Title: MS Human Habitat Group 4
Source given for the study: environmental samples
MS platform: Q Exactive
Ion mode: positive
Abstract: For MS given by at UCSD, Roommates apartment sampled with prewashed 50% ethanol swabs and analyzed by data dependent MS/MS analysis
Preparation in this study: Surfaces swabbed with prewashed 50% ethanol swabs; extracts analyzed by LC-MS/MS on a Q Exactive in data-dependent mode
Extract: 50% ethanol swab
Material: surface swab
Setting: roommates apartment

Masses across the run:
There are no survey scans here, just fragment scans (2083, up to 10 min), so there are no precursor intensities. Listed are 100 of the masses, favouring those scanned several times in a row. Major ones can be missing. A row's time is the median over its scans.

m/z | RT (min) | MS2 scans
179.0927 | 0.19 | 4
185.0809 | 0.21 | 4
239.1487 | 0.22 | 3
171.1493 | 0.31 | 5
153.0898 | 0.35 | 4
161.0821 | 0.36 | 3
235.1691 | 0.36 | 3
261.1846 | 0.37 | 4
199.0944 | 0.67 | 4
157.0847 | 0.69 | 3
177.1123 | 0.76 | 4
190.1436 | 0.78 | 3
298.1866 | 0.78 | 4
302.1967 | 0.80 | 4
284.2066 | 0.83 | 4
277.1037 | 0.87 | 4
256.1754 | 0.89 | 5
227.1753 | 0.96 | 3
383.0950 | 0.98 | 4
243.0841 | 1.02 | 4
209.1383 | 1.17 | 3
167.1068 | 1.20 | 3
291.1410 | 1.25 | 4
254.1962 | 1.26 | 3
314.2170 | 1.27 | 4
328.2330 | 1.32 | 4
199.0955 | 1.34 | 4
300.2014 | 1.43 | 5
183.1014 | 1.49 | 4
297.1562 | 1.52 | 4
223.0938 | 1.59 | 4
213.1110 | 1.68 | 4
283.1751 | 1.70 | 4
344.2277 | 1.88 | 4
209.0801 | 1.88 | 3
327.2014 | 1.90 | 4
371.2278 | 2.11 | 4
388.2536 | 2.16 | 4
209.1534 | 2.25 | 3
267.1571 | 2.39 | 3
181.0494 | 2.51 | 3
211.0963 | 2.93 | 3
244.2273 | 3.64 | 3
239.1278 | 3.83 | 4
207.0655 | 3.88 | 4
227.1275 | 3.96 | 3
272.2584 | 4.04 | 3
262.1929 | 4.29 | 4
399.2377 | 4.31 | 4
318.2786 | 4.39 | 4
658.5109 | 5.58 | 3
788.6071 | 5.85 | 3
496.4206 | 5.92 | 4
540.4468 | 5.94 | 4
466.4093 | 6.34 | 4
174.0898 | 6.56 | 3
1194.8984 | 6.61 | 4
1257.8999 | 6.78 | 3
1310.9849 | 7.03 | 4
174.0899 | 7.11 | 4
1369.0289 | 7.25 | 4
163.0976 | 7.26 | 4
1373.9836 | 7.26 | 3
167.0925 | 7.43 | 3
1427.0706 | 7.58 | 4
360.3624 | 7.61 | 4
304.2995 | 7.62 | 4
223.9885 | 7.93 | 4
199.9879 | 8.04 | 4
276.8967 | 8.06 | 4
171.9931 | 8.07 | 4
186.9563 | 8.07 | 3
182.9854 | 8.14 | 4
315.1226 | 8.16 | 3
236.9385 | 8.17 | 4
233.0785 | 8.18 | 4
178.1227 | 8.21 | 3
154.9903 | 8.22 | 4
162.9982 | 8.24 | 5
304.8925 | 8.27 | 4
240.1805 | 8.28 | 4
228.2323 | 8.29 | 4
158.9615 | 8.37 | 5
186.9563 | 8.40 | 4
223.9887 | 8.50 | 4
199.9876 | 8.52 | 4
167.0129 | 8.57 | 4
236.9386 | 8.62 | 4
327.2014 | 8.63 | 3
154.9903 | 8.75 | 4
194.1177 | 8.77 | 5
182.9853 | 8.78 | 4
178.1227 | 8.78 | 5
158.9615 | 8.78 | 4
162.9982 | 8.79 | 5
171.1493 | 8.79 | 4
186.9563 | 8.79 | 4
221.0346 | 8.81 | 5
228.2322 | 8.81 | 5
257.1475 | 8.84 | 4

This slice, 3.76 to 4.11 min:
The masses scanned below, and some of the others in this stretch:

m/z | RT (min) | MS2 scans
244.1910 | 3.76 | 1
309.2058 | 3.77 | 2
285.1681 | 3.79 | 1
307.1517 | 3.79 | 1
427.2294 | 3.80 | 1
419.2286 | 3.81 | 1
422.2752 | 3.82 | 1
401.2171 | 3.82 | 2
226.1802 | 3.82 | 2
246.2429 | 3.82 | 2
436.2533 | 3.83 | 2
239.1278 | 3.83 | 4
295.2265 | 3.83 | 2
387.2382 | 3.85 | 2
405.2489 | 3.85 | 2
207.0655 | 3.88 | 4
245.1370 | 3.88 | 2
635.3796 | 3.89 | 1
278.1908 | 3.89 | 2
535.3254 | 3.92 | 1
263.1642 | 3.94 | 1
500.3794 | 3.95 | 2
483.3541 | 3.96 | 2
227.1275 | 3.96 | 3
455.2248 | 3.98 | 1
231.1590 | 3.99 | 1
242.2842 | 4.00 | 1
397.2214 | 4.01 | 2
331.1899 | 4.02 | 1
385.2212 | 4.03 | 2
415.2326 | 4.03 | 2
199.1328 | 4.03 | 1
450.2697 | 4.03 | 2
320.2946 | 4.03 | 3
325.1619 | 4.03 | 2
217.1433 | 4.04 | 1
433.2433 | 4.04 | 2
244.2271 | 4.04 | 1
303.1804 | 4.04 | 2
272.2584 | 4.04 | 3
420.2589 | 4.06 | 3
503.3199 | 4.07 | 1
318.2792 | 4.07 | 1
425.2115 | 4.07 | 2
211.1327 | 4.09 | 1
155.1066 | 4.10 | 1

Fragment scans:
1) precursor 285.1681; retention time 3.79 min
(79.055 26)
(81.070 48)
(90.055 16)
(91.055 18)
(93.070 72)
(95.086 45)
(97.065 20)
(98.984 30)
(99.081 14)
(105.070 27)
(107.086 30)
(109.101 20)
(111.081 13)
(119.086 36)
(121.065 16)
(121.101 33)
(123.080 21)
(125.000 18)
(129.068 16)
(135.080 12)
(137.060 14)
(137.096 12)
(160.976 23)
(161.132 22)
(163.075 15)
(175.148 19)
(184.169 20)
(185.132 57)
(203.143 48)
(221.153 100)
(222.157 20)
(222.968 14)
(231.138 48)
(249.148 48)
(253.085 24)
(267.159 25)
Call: Likely formula C15H24O5 ([M+H]+, ion C15H25O5+).
Assigned peaks: 79.055 C6H7+; 81.070 C6H9+; 91.055 C7H7+; 93.070 C7H9+; 95.086 C7H11+; 97.065 C6H9O+; 99.081 C6H11O+; 105.070 C8H9+; 107.086 C8H11+; 109.101 C8H13+; 111.081 C7H11O+; 119.086 C9H11+; 121.065 C8H9O+; 121.101 C9H13+; 123.080 C8H11O+; 135.080 C9H11O+; 137.060 C8H9O2+; 137.096 C9H13O+; 161.132 C12H17+; 175.148 C13H19+; 185.132 C14H17+; 203.143 C14H19O+; 221.153 C14H21O2+ (CH2O2 + H2O lost); 231.138 C15H19O2+ (3 H2O lost); 249.148 C15H21O3+ (2 H2O lost); 267.159 C15H23O4+ (H2O lost)

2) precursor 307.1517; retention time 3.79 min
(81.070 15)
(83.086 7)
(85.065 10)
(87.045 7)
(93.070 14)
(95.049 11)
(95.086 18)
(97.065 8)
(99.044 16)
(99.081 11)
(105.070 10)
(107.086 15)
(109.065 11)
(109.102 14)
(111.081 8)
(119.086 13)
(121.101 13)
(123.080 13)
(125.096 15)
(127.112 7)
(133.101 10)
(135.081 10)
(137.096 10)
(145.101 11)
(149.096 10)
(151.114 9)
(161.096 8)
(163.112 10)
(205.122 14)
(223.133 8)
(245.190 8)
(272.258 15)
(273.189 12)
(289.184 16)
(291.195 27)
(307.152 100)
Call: Likely formula C15H24O5 ([M+Na]+, ion C15H24NaO5+). A better scan would help confirm this.
Assigned peaks: 81.070 C6H9+; 83.086 C6H11+; 85.065 C5H9O+; 87.045 C4H7O2+; 93.070 C7H9+; 95.049 C6H7O+; 95.086 C7H11+; 97.065 C6H9O+; 99.044 C5H7O2+; 99.081 C6H11O+; 105.070 C8H9+; 107.086 C8H11+; 109.065 C7H9O+; 109.102 C8H13+; 111.081 C7H11O+; 119.086 C9H11+; 121.101 C9H13+; 123.080 C8H11O+; 125.096 C8H13O+; 127.112 C8H15O+; 135.081 C9H11O+; 137.096 C9H13O+; 145.101 C11H13+; 149.096 C10H13O+; 161.096 C11H13O+; 163.112 C11H15O+; 205.122 C13H17O2+; 223.133 C13H19O3+ (C2H5NaO2 lost); 307.152 C15H24NaO5+ (precursor)

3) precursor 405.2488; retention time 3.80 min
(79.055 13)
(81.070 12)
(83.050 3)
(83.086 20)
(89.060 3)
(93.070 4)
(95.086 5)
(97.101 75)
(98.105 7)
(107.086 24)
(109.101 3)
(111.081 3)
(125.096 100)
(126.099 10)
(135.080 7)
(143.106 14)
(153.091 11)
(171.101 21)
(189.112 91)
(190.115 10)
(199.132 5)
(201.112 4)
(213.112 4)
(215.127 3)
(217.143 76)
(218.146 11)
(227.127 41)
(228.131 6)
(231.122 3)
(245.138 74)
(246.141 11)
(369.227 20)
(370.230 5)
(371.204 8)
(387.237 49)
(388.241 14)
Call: Tentative composition C20H37O8+.
Assigned peaks: 79.055 C6H7+; 81.070 C6H9+; 83.086 C6H11+; 95.086 C7H11+; 97.101 C7H13+; 107.086 C8H11+; 125.096 C8H13O+; 135.080 C9H11O+; 143.106 C8H15O2+; 153.091 C9H13O2+; 171.101 C9H15O3+; 189.112 C9H17O4+; 199.132 C11H19O3+; 213.112 C11H17O4+; 217.143 C11H21O4+; 227.127 C12H19O4+; 245.138 C12H21O5+; 369.227 C20H33O6+ (2 H2O lost); 387.237 C20H35O7+ (H2O lost)

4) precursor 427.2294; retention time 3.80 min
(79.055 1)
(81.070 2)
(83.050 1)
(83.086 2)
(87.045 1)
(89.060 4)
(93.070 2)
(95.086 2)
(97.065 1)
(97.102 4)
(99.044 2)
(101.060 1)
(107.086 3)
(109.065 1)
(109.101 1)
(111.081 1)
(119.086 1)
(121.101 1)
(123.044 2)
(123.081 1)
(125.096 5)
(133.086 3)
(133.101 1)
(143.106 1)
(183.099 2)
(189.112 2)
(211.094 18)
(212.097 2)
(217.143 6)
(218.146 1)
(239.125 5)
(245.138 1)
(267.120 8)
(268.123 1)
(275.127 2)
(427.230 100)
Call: Tentative composition C20H36NaO8+.
Assigned peaks: 79.055 C6H7+; 81.070 C6H9+; 83.050 C5H7O+; 83.086 C6H11+; 87.045 C4H7O2+; 89.060 C4H9O2+; 93.070 C7H9+; 95.086 C7H11+; 97.065 C6H9O+; 97.102 C7H13+; 99.044 C5H7O2+; 101.060 C5H9O2+; 107.086 C8H11+; 109.065 C7H9O+; 109.101 C8H13+; 111.081 C7H11O+; 119.086 C9H11+; 121.101 C9H13+; 123.044 C7H7O2+; 123.081 C8H11O+; 125.096 C8H13O+; 143.106 C8H15O2+; 183.099 C8H16NaO3+; 189.112 C9H17O4+; 211.094 C9H16NaO4+; 217.143 C11H21O4+; 239.125 C11H20NaO4+; 245.138 C12H21O5+; 267.120 C12H20NaO5+; 427.230 C20H36NaO8+ (precursor)

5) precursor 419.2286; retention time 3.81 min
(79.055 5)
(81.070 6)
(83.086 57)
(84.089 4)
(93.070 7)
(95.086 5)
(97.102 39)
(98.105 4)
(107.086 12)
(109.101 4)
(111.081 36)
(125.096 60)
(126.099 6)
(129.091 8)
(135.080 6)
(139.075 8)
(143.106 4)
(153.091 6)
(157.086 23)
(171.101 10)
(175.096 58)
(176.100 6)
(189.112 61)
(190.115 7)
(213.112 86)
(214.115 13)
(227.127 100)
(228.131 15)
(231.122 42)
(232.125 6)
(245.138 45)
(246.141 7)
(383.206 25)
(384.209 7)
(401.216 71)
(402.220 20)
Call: Tentative composition C20H35O9+.
Assigned peaks: 79.055 C6H7+; 81.070 C6H9+; 83.086 C6H11+; 93.070 C7H9+; 95.086 C7H11+; 97.102 C7H13+; 107.086 C8H11+; 111.081 C7H11O+; 125.096 C8H13O+; 129.091 C7H13O2+; 135.080 C9H11O+; 139.075 C8H11O2+; 143.106 C8H15O2+; 153.091 C9H13O2+; 157.086 C8H13O3+; 171.101 C9H15O3+; 175.096 C8H15O4+; 189.112 C9H17O4+; 213.112 C11H17O4+; 227.127 C12H19O4+; 231.122 C11H19O5+; 245.138 C12H21O5+; 383.206 C20H31O7+ (2 H2O lost); 401.216 C20H33O8+ (H2O lost)

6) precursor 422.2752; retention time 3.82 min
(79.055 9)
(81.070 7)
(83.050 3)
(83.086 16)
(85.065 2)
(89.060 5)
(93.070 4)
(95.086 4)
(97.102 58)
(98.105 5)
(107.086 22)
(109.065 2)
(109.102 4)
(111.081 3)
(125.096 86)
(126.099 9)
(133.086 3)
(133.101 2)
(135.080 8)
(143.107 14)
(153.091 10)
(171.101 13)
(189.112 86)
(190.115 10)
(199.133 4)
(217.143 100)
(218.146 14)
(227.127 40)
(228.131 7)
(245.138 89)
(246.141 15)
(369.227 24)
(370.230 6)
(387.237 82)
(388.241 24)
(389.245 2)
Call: Tentative composition C20H40NO8+.
Assigned peaks: 79.055 C6H7+; 81.070 C6H9+; 83.086 C6H11+; 89.060 C4H9O2+; 97.102 C7H13+; 107.086 C8H11+; 125.096 C8H13O+; 135.080 C9H11O+; 143.107 C8H15O2+; 153.091 C9H13O2+; 171.101 C9H15O3+; 189.112 C9H17O4+; 199.133 C11H19O3+; 217.143 C11H21O4+; 227.127 C12H19O4+; 245.138 C12H21O5+; 369.227 C20H33O6+ (2 H2O + NH3 lost); 387.237 C20H35O7+ (H2O + NH3 lost)

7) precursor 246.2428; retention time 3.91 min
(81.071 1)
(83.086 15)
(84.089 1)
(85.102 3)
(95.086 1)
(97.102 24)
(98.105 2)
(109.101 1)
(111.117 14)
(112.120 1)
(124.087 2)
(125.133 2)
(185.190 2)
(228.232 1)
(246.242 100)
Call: The ion is C14H32NO2+.
Assigned peaks: 83.086 C6H11+; 85.102 C6H13+; 97.102 C7H13+; 111.117 C8H15+; 125.133 C9H17+; 185.190 C12H25O+ (C2H7NO lost); 228.232 C14H30NO+ (H2O lost); 246.242 C14H32NO2+ (precursor)

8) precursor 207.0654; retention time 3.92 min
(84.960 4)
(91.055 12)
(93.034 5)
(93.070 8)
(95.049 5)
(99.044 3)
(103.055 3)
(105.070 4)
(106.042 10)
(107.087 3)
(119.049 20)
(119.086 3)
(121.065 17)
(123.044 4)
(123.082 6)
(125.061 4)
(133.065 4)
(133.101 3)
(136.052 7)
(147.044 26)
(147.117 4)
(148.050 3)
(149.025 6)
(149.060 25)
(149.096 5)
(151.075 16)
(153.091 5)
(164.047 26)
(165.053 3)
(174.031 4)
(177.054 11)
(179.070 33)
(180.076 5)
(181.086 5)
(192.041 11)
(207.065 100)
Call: The ion is C11H11O4+.
Structure candidates, most likely first: 4-(hydroxymethyl)-5,7-dimethoxy-3H-2-benzofuran-1-one, COc1cc(OC)c2c(c1CO)COC2=O as [M+H-H2O]+ 0.07; 5,7-dimethoxy-1-benzofuran-2-carbaldehyde, COc1cc(OC)c2oc(C=O)cc2c1 as [M+H]+ 0.04; none of these 0.89
Assigned peaks: 91.055 C7H7+; 93.034 C6H5O+; 93.070 C7H9+; 95.049 C6H7O+; 99.044 C5H7O2+; 103.055 C8H7+; 105.070 C8H9+; 106.042 C7H6O+•; 119.049 C8H7O+ (C3H4O3 lost); 119.086 C9H11+ (C2O4 lost); 121.065 C8H9O+ (C3H2O3 lost); 123.044 C7H7O2+ (C4H4O2 lost); 133.065 C9H9O+ (C2H2O3 lost); 136.052 C8H8O2+•; 147.044 C9H7O2+ (C2H4O2 lost); 149.060 C9H9O2+ (C2H2O2 lost); 151.075 C9H11O2+ (C2O2 lost); 164.047 C9H8O3+•; 174.031 C10H6O3+•; 177.054 C10H9O3+ (CH2O lost); 179.070 C10H11O3+ (CO lost); 192.041 C10H8O4+•; 207.065 C11H11O4+ (precursor)

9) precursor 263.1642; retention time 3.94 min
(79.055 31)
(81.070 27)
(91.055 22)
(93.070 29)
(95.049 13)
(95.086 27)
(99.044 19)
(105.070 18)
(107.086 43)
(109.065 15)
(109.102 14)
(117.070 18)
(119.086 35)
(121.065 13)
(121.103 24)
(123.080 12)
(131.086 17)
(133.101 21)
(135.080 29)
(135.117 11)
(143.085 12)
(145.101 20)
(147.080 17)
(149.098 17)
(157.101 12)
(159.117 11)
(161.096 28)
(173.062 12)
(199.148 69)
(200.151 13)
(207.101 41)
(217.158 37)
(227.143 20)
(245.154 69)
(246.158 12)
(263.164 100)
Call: The ion is C16H23O3+.
Assigned peaks: 79.055 C6H7+; 81.070 C6H9+; 91.055 C7H7+; 93.070 C7H9+; 95.049 C6H7O+; 95.086 C7H11+; 99.044 C5H7O2+; 105.070 C8H9+; 107.086 C8H11+; 109.065 C7H9O+; 109.102 C8H13+; 117.070 C9H9+; 119.086 C9H11+; 121.065 C8H9O+; 123.080 C8H11O+; 131.086 C10H11+; 135.080 C9H11O+; 135.117 C10H15+; 143.085 C11H11+; 145.101 C11H13+; 147.080 C10H11O+; 157.101 C12H13+; 159.117 C12H15+; 161.096 C11H13O+; 199.148 C15H19+ (CH2O2 + H2O lost); 207.101 C12H15O3+ (C4H8 lost); 217.158 C15H21O+ (CH2O2 lost); 227.143 C16H19O+ (2 H2O lost); 245.154 C16H21O2+ (H2O lost); 263.164 C16H23O3+ (precursor)

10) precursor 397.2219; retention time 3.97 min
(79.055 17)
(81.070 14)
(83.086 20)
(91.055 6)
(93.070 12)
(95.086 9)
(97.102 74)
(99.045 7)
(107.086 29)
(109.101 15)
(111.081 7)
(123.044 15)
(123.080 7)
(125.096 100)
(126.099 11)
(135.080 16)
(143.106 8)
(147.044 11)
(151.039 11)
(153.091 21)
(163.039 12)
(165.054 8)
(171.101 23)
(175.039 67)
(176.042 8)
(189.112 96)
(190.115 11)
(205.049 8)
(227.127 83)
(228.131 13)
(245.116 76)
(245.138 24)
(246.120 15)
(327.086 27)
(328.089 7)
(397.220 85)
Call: The ion is C21H33O7+. Another ion of the same compound would help confirm this.
Assigned peaks: 79.055 C6H7+; 81.070 C6H9+; 83.086 C6H11+; 91.055 C7H7+; 93.070 C7H9+; 95.086 C7H11+; 97.102 C7H13+; 99.045 C5H7O2+; 107.086 C8H11+; 109.101 C8H13+; 111.081 C7H11O+; 123.044 C7H7O2+; 123.080 C8H11O+; 125.096 C8H13O+; 135.080 C9H11O+; 143.106 C8H15O2+; 147.044 C9H7O2+; 151.039 C8H7O3+; 153.091 C9H13O2+; 163.039 C9H7O3+; 165.054 C9H9O3+; 171.101 C9H15O3+; 175.039 C10H7O3+; 189.112 C9H17O4+; 205.049 C11H9O4+; 227.127 C12H19O4+; 245.138 C12H21O5+; 397.220 C21H33O7+ (precursor)

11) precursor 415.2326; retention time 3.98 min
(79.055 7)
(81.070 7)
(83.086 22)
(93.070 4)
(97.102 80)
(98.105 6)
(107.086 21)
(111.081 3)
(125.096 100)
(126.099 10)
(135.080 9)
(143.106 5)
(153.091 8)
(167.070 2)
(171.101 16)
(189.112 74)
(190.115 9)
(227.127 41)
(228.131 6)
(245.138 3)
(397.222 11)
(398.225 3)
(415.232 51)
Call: The ion is C21H35O8+.
Assigned peaks: 79.055 C6H7+; 81.070 C6H9+; 83.086 C6H11+; 93.070 C7H9+; 97.102 C7H13+; 107.086 C8H11+; 125.096 C8H13O+; 135.080 C9H11O+; 143.106 C8H15O2+; 153.091 C9H13O2+; 171.101 C9H15O3+; 189.112 C9H17O4+; 227.127 C12H19O4+; 397.222 C21H33O7+ (H2O lost); 415.232 C21H35O8+ (precursor)

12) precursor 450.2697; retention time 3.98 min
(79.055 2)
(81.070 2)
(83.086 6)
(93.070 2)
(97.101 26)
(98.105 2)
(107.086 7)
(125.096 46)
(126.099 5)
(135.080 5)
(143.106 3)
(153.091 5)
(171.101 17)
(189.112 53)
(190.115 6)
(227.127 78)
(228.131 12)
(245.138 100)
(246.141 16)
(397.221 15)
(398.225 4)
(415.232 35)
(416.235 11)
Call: Tentative composition C21H40NO9+.
Assigned peaks: 83.086 C6H11+; 97.101 C7H13+; 107.086 C8H11+; 125.096 C8H13O+; 135.080 C9H11O+; 153.091 C9H13O2+; 171.101 C9H15O3+; 189.112 C9H17O4+; 227.127 C12H19O4+; 245.138 C12H21O5+; 397.221 C21H33O7+ (2 H2O + NH3 lost); 415.232 C21H35O8+ (H2O + NH3 lost)

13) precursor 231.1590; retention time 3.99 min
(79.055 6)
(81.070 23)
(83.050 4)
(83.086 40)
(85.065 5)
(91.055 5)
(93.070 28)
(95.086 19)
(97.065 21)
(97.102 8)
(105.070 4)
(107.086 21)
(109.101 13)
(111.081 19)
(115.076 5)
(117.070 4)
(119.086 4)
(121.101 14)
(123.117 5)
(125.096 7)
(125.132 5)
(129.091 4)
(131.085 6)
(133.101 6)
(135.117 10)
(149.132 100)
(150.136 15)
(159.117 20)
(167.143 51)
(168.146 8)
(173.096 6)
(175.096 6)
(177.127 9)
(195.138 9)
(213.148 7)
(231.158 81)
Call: Neutral formula C12H22O4 ([M+H]+); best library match Dodecanedioic acid, SMILES O=C(O)CCCCCCCCCCC(=O)O. Shorthand FA 12:1;O2. Chain isomers are possible. (Lipids and lipid-like molecules > Fatty Acyls).
Assigned peaks: 79.055 C6H7+; 81.070 C6H9+; 83.050 C5H7O+; 83.086 C6H11+; 85.065 C5H9O+; 91.055 C7H7+; 93.070 C7H9+; 95.086 C7H11+; 97.065 C6H9O+; 97.102 C7H13+; 107.086 C8H11+; 109.101 C8H13+; 111.081 C7H11O+; 115.076 C6H11O2+; 117.070 C9H9+; 121.101 C9H13+; 123.117 C9H15+; 125.096 C8H13O+; 125.132 C9H17+; 129.091 C7H13O2+; 131.085 C10H11+; 135.117 C10H15+; 149.132 C11H17+; 159.117 C12H15+; 167.143 C11H19O+ (CH2O2 + H2O lost); 177.127 C12H17O+ (3 H2O lost); 195.138 C12H19O2+ (2 H2O lost); 213.148 C12H21O3+ (H2O lost); 231.158 C12H23O4+ (precursor)

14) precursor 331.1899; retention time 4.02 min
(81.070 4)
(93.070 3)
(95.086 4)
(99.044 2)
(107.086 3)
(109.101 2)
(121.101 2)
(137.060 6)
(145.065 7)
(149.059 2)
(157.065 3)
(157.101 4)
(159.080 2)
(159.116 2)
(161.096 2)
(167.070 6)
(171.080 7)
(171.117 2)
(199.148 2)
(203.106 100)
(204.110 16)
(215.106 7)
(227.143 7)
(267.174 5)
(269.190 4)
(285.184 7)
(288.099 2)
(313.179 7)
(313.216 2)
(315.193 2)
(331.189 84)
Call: [M+H]+ of C20H26O4; best candidate, uncertain: 15-Hydroxy-7-oxodehydroabietic acid, CC(C)(O)c1ccc2c(c1)C(=O)CC1C(C)(C(=O)O)CCCC21C. Likely class: Prenol lipids.
Structure candidates for C20H26O4 [M+H]+, most likely first: 15-Hydroxy-7-oxodehydroabietic acid, CC(C)(O)c1ccc2c(c1)C(=O)CC1C(C)(C(=O)O)CCCC21C 0.60; none of these 0.40
Assigned peaks: 81.070 C6H9+; 137.060 C8H9O2+; 145.065 C10H9O+; 167.070 C9H11O3+; 171.080 C12H11O+; 203.106 C13H15O2+; 215.106 C14H15O2+; 227.143 C16H19O+; 267.174 C19H23O+ (CH2O2 + H2O lost); 285.184 C19H25O2+ (CH2O2 lost); 313.179 C20H25O3+ (H2O lost); 331.189 C20H27O4+ (precursor)

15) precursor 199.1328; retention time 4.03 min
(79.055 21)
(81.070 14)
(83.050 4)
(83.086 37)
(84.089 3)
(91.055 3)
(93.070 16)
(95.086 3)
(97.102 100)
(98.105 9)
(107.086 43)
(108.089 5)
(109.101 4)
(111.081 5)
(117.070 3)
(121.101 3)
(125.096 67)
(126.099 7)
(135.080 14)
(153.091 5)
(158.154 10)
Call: The ion is C11H19O3+.
Structure candidates for C11H20O4 [M+H-H2O]+, most likely first: azelaic acid monoethyl ester, CCOC(=O)CCCCCCCC(=O)O 0.30; none of these 0.70
Assigned peaks: 79.055 C6H7+; 81.070 C6H9+; 83.086 C6H11+; 93.070 C7H9+; 97.102 C7H13+; 107.086 C8H11+ (C3H8O3 lost); 109.101 C8H13+ (C3H6O3 lost); 111.081 C7H11O+ (C4H8O2 lost); 125.096 C8H13O+ (C3H6O2 lost); 135.080 C9H11O+; 153.091 C9H13O2+ (C2H6O lost)

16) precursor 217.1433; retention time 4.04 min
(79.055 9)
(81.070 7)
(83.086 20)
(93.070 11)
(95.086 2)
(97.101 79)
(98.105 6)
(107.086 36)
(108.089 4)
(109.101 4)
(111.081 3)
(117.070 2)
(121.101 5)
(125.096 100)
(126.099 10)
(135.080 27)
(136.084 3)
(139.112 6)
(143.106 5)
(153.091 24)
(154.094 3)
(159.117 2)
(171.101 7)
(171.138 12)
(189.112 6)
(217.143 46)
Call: [M+H]+ of C11H20O4; best candidate, uncertain: azelaic acid monoethyl ester, CCOC(=O)CCCCCCCC(=O)O.
Structure candidates for C11H20O4 [M+H]+, most likely first: azelaic acid monoethyl ester, CCOC(=O)CCCCCCCC(=O)O 0.55; Undecanedioic acid, O=C(O)CCCCCCCCCC(=O)O 0.03; none of these 0.42
Assigned peaks: 79.055 C6H7+; 81.070 C6H9+; 83.086 C6H11+; 93.070 C7H9+; 97.101 C7H13+; 107.086 C8H11+; 121.101 C9H13+; 125.096 C8H13O+ (C3H8O3 lost); 135.080 C9H11O+; 139.112 C9H15O+ (C2H6O3 lost); 143.106 C8H15O2+ (C3H6O2 lost); 153.091 C9H13O2+; 171.101 C9H15O3+ (C2H6O lost); 171.138 C10H19O2+ (CH2O2 lost); 189.112 C9H17O4+ (C2H4 lost); 217.143 C11H21O4+ (precursor)

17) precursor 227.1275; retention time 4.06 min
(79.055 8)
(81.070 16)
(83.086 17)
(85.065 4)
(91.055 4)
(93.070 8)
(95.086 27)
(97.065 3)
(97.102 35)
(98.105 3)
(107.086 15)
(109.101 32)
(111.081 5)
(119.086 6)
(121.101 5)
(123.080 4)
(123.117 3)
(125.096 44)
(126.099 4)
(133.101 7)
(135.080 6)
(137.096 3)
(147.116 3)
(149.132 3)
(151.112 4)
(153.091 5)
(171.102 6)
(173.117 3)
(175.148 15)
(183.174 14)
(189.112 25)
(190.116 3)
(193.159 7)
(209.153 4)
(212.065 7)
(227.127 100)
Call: The ion is C12H19O4+. May be an in-source fragment.
Assigned peaks: 79.055 C6H7+; 81.070 C6H9+; 83.086 C6H11+; 85.065 C5H9O+; 91.055 C7H7+; 93.070 C7H9+; 95.086 C7H11+; 97.065 C6H9O+; 97.102 C7H13+; 107.086 C8H11+; 109.101 C8H13+; 111.081 C7H11O+; 119.086 C9H11+; 121.101 C9H13+; 123.080 C8H11O+; 123.117 C9H15+; 125.096 C8H13O+; 135.080 C9H11O+ (C3H8O3 lost); 137.096 C9H13O+ (C3H6O3 lost); 147.116 C11H15+ (CH4O4 lost); 149.132 C11H17+ (CH2O4 lost); 151.112 C10H15O+ (C2H4O3 lost); 153.091 C9H13O2+ (C3H6O2 lost); 171.102 C9H15O3+ (C3H4O lost); 173.117 C9H17O3+ (C3H2O lost); 189.112 C9H17O4+ (C3H2 lost); 227.127 C12H19O4+ (precursor)

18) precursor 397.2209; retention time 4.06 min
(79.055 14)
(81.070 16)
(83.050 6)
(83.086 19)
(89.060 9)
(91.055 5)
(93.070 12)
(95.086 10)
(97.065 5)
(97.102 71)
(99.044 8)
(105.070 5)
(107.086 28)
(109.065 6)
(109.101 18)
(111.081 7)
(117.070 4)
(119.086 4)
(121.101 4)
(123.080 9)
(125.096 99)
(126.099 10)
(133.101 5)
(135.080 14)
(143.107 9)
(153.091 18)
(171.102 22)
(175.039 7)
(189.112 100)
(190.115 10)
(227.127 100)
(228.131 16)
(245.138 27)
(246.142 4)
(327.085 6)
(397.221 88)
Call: Tentative composition C21H33O7+. Another ion of the same compound would help confirm this.
Assigned peaks: 79.055 C6H7+; 81.070 C6H9+; 83.050 C5H7O+; 83.086 C6H11+; 89.060 C4H9O2+; 91.055 C7H7+; 93.070 C7H9+; 95.086 C7H11+; 97.065 C6H9O+; 97.102 C7H13+; 99.044 C5H7O2+; 105.070 C8H9+; 107.086 C8H11+; 109.065 C7H9O+; 109.101 C8H13+; 111.081 C7H11O+; 117.070 C9H9+; 119.086 C9H11+; 121.101 C9H13+; 123.080 C8H11O+; 125.096 C8H13O+; 135.080 C9H11O+; 143.107 C8H15O2+; 153.091 C9H13O2+; 171.102 C9H15O3+; 175.039 C10H7O3+; 189.112 C9H17O4+; 227.127 C12H19O4+; 245.138 C12H21O5+; 397.221 C21H33O7+ (precursor)

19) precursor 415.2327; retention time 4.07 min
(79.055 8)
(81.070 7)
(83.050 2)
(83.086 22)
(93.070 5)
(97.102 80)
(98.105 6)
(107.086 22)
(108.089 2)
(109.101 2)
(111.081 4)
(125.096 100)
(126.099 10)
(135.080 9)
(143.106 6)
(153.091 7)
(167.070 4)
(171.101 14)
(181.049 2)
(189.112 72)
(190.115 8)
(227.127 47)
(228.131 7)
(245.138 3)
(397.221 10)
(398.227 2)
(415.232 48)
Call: The ion is C21H35O8+.
Assigned peaks: 79.055 C6H7+; 81.070 C6H9+; 83.086 C6H11+; 93.070 C7H9+; 97.102 C7H13+; 107.086 C8H11+; 111.081 C7H11O+; 125.096 C8H13O+; 135.080 C9H11O+; 143.106 C8H15O2+; 153.091 C9H13O2+; 171.101 C9H15O3+; 189.112 C9H17O4+; 227.127 C12H19O4+; 397.221 C21H33O7+ (H2O lost); 415.232 C21H35O8+ (precursor)

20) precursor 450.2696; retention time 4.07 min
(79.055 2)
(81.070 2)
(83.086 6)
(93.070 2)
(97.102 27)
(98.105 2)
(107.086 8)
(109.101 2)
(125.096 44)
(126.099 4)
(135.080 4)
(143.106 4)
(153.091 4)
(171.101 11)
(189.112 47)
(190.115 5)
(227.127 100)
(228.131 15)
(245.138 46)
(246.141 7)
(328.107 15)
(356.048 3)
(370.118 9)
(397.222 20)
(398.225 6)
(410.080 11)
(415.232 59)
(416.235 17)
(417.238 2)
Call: Tentative composition C21H40NO9+.
Assigned peaks: 83.086 C6H11+; 97.102 C7H13+; 107.086 C8H11+; 125.096 C8H13O+; 135.080 C9H11O+; 153.091 C9H13O2+; 171.101 C9H15O3+; 189.112 C9H17O4+; 227.127 C12H19O4+; 245.138 C12H21O5+; 397.222 C21H33O7+ (2 H2O + NH3 lost); 415.232 C21H35O8+ (H2O + NH3 lost)

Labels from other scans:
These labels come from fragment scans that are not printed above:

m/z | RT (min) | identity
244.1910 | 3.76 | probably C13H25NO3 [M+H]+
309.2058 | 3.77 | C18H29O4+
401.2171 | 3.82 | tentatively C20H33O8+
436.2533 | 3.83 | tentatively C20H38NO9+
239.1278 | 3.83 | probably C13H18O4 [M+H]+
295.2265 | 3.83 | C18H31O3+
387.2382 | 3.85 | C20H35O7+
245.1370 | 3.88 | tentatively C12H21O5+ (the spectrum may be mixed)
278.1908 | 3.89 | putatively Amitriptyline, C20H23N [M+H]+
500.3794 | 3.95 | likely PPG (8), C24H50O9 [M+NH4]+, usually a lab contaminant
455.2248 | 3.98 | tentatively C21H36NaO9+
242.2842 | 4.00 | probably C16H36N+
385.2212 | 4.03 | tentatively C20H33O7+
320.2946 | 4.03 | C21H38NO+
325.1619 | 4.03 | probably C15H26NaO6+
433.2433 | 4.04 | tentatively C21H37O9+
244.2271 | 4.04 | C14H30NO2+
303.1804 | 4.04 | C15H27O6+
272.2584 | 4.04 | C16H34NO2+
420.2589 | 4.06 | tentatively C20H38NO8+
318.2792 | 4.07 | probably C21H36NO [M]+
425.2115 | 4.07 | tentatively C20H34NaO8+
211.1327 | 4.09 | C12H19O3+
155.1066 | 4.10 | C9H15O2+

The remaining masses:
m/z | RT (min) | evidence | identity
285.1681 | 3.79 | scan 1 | probably C15H24O5 [M+H]+
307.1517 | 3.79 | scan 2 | probably C15H24O5 [M+Na]+
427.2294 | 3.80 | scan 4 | tentatively C20H36NaO8+
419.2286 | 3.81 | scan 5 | tentatively C20H35O9+
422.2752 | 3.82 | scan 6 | tentatively C20H40NO8+
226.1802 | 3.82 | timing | probably [M+H-H2O]+ of the molecule that gives 244.1910 (C13H25NO3)
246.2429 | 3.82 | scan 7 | C14H32NO2+
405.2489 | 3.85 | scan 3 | tentatively C20H37O8+
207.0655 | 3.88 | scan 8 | C11H11O4+
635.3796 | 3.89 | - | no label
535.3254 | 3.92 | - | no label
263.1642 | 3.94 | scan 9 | C16H23O3+
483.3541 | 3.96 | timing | probably [M+H]+ of the molecule that gives 500.3794 (likely PPG (8)), usually a lab contaminant
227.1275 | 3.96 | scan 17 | C12H19O4+
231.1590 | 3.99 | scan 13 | putatively Dodecanedioic acid or an isomer, C12H22O4 [M+H]+
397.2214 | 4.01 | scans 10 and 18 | probably C21H33O7+
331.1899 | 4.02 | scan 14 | tentatively 15-Hydroxy-7-oxodehydroabietic acid, C20H26O4 [M+H]+
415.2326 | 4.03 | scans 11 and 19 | C21H35O8+
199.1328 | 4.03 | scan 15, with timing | probably [M+H-H2O]+ of the molecule that gives 217.1433 (tentatively azelaic acid monoethyl ester)
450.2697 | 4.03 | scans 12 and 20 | tentatively C21H40NO9+
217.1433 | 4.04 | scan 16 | tentatively azelaic acid monoethyl ester, C11H20O4 [M+H]+
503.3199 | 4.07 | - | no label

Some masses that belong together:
- At 3.76 min, 2 masses probably come from one molecule, C13H25NO3: 244.1910 [M+H]+ and 226.1802 [M+H-H2O]+.
- At 3.95 min, 2 masses probably come from one molecule, likely PPG (8) (C24H50O9), usually a lab contaminant: 500.3794 [M+NH4]+ and 483.3541 [M+H]+.
- At 4.04 min, 2 masses probably come from one molecule, tentatively azelaic acid monoethyl ester (C11H20O4): 217.1433 [M+H]+ and 199.1328 [M+H-H2O]+.